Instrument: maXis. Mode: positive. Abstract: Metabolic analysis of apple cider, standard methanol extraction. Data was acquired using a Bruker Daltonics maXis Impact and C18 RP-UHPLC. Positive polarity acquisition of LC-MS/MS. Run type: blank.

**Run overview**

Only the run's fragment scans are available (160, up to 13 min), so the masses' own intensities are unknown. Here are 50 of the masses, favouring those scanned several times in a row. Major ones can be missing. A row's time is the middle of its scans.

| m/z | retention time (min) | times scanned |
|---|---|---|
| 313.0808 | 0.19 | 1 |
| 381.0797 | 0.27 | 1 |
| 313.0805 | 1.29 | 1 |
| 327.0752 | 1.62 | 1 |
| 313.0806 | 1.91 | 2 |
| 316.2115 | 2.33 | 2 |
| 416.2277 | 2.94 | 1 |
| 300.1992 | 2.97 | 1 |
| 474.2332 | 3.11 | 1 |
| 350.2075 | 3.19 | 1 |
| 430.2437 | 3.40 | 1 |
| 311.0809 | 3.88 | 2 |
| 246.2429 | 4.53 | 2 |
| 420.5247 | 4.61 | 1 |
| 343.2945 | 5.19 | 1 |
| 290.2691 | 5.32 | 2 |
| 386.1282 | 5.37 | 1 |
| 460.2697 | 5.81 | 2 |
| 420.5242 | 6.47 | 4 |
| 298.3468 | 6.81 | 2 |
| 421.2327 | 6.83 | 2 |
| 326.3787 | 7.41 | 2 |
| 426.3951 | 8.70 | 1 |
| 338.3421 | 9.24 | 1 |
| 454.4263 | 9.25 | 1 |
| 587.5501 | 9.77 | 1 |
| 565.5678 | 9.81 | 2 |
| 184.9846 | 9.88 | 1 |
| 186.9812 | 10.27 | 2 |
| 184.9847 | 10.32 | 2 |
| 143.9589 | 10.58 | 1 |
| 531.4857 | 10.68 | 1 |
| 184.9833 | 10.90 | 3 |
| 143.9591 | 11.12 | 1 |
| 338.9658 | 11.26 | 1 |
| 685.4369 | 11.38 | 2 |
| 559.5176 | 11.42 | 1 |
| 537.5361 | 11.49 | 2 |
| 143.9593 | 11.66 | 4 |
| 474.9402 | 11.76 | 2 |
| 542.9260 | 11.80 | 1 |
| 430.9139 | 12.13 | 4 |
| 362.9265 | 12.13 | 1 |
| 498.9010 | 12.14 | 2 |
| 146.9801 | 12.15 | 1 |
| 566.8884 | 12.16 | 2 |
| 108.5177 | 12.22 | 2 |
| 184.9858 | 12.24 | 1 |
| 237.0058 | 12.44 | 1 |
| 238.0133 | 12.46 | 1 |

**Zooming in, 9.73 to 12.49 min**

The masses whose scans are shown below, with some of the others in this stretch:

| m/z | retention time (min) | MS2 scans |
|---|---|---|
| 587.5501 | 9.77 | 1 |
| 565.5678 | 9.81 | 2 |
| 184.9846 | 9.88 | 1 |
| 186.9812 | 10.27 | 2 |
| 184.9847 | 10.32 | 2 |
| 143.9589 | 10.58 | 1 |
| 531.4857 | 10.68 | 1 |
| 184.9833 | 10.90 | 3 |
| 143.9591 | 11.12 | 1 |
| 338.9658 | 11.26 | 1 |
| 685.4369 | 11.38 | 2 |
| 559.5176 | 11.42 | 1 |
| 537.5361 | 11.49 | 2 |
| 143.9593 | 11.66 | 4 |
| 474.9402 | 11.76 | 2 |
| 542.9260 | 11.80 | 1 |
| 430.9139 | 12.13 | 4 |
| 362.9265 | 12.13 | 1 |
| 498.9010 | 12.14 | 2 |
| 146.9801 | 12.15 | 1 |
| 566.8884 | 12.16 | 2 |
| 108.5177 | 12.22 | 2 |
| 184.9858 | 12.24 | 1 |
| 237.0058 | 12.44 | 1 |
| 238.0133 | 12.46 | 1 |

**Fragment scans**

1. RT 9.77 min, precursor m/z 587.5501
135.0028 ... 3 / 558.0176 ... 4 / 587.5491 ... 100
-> The ion is C36H72N2NaO2+. This ion alone may not settle the call.

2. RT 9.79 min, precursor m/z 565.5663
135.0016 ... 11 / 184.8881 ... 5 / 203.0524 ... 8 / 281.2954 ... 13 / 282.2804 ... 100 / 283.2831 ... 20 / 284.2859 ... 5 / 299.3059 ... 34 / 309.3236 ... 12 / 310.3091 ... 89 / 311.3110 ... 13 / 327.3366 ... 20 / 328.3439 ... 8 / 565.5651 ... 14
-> [M+H]+ of C36H72N2O2; probably N-[2-(hexadecanoylamino)ethyl]octadecanamide, CCCCCCCCCCCCCCCCCC(=O)NCCNC(=O)CCCCCCCCCCCCCCC or a near isomer. Likely class: Fatty Acyls.
Peak assignments:
m/z 281.2954 C18H37N2+
m/z 282.2804 C18H36NO+
m/z 299.3059 C18H39N2O+
m/z 310.3091 C20H40NO+
m/z 327.3366 C20H43N2O+
m/z 565.5651 C36H73N2O2+ precursor

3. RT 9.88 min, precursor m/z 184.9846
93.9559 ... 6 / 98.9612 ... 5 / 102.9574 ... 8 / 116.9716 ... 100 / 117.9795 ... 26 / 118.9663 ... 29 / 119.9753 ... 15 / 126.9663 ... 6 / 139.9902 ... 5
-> Reads as inorganic or metal-containing ion.

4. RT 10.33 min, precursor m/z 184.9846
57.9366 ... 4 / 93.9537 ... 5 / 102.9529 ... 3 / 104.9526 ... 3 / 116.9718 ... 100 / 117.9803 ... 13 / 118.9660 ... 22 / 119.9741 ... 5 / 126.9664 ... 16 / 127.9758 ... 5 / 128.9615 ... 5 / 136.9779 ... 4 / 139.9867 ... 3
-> Reads as inorganic or metal-containing ion.

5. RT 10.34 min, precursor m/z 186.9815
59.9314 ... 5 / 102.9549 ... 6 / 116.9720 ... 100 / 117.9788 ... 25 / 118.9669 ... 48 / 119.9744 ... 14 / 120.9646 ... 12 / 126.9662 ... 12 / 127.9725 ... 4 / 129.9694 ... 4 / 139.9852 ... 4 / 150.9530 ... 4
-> Reads as inorganic or metal-containing ion.

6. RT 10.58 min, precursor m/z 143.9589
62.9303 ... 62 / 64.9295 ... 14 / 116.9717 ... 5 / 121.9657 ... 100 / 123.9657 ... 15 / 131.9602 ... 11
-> Reads as inorganic or metal-containing ion.

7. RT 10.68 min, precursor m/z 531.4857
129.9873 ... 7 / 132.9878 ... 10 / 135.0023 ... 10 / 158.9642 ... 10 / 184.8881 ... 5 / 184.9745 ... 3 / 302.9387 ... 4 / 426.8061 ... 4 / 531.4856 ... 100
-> The ion is C32H64N2NaO2+. This ion alone may not settle the call.

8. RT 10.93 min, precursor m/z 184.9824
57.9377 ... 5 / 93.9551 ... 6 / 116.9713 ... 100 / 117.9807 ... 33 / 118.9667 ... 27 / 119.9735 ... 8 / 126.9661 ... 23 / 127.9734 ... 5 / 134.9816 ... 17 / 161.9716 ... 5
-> Reads as inorganic or metal-containing ion.

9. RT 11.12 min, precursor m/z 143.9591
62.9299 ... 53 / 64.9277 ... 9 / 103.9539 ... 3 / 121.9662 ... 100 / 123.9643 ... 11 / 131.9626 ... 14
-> Reads as inorganic or metal-containing ion.

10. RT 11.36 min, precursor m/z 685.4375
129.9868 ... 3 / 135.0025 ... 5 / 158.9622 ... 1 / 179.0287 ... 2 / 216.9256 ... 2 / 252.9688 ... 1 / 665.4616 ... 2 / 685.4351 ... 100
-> Ion formula probably C42H63NaO4P+. This ion alone may not settle the call.

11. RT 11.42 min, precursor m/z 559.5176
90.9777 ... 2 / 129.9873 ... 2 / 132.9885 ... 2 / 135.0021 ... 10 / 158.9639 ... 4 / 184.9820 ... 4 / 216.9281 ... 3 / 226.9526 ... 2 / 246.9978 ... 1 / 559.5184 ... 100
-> Reads as inorganic or metal-containing ion.

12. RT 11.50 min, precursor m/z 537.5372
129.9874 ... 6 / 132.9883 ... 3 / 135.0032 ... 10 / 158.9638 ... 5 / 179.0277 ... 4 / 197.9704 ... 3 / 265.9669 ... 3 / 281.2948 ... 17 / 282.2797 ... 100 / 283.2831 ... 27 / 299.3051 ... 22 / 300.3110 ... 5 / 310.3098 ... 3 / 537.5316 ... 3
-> [M+H]+ of C34H68N2O2; a weak lead is N-[2-(hexadecanoylamino)ethyl]hexadecanamide, CCCCCCCCCCCCCCCC(=O)NCCNC(=O)CCCCCCCCCCCCCCC or something close to it. Likely class: Fatty Acyls. This scan alone may not settle the call.
Peak assignments:
m/z 281.2948 C18H37N2+
m/z 282.2797 C18H36NO+
m/z 299.3051 C18H39N2O+
m/z 537.5316 C34H69N2O2+ precursor

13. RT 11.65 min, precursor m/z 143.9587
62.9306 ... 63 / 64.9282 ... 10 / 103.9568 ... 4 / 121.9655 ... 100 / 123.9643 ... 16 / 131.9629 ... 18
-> Reads as inorganic or metal-containing ion.

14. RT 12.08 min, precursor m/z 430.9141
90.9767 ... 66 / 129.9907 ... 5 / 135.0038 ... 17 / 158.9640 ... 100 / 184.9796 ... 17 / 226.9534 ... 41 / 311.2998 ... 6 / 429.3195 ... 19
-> Reads as salt cluster ion.

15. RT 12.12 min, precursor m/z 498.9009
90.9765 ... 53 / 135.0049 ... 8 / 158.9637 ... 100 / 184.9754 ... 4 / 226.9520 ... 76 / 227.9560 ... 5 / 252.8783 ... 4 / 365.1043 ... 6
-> Reads as salt cluster ion.

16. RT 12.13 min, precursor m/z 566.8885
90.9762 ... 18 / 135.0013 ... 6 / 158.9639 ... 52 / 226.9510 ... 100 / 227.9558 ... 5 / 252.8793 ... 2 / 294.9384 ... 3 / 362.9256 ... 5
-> Reads as salt cluster ion.

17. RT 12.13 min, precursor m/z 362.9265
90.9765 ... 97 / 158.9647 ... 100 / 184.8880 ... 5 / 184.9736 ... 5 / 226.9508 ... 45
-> Reads as salt cluster ion.

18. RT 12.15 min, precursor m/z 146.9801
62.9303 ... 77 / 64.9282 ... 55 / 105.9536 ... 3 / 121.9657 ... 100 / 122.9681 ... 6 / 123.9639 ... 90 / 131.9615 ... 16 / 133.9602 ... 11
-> Reads as inorganic or metal-containing ion.

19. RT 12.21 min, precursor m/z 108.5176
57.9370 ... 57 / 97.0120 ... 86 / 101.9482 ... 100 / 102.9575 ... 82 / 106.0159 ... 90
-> Reads as inorganic or metal-containing ion. This scan alone may not settle the call.

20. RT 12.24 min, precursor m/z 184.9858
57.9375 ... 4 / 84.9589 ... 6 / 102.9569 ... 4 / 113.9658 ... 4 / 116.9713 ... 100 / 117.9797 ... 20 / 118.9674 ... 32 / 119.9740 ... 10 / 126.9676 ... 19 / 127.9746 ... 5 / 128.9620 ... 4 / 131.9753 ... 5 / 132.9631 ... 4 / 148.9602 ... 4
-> Reads as inorganic or metal-containing ion.

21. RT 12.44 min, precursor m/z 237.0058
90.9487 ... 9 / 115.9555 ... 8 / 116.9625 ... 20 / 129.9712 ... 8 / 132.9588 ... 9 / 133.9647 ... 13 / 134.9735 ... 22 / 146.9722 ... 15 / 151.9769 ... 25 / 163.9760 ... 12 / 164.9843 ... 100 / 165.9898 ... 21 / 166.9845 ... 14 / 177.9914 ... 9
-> Reads as inorganic or metal-containing ion.

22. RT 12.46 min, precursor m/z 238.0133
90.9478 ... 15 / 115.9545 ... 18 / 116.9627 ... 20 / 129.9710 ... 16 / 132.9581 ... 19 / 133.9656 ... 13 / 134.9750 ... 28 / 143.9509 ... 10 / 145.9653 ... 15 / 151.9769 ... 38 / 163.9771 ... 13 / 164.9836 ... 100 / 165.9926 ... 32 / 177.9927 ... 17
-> Reads as inorganic or metal-containing ion.

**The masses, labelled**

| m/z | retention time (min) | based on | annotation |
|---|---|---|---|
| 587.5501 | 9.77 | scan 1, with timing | probably [M+Na]+ of the molecule that gives 565.5678 (likely N-[2-(hexadecanoylamino)ethyl]octadecanamide or an isomer), usually a lab contaminant |
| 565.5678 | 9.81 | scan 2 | likely N-[2-(hexadecanoylamino)ethyl]octadecanamide or an isomer, C36H72N2O2 [M+H]+, usually a lab contaminant |
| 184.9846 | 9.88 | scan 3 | probably an inorganic or metal-containing ion |
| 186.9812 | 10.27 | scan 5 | probably an inorganic or metal-containing ion |
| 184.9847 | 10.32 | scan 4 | probably an inorganic or metal-containing ion |
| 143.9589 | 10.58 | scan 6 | probably an inorganic or metal-containing ion |
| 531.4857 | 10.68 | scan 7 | probably C32H64N2NaO2+ |
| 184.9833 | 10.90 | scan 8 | probably an inorganic or metal-containing ion |
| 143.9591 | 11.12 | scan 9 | probably an inorganic or metal-containing ion |
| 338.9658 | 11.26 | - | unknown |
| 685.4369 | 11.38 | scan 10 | tentatively C42H63NaO4P+ |
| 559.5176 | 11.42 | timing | probably [M+Na]+ of the molecule that gives 537.5361 (tentatively N-[2-(hexadecanoylamino)ethyl]hexadecanamide or an isomer), usually a lab contaminant |
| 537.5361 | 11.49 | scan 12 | tentatively N-[2-(hexadecanoylamino)ethyl]hexadecanamide or an isomer, C34H68N2O2 [M+H]+, usually a lab contaminant |
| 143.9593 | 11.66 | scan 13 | probably an inorganic or metal-containing ion |
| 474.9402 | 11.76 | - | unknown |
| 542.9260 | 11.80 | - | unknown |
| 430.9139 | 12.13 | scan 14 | probably a salt cluster ion |
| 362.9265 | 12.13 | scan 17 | probably a salt cluster ion |
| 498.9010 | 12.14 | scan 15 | probably a salt cluster ion |
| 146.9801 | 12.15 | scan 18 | probably an inorganic or metal-containing ion |
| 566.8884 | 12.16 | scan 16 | probably a salt cluster ion |
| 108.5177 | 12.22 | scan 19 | probably an inorganic or metal-containing ion |
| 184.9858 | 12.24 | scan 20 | probably an inorganic or metal-containing ion |
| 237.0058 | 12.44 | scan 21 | probably an inorganic or metal-containing ion |
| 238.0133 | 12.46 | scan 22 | probably an inorganic or metal-containing ion |

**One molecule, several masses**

- At 9.81 min, 2 masses probably come from one molecule, likely N-[2-(hexadecanoylamino)ethyl]octadecanamide or an isomer (C36H72N2O2), usually a lab contaminant: 565.5678 [M+H]+ and 587.5501 [M+Na]+.
- At 11.49 min, 2 masses probably come from one molecule, tentatively N-[2-(hexadecanoylamino)ethyl]hexadecanamide or an isomer (C34H68N2O2), usually a lab contaminant: 537.5361 [M+H]+ and 559.5176 [M+Na]+.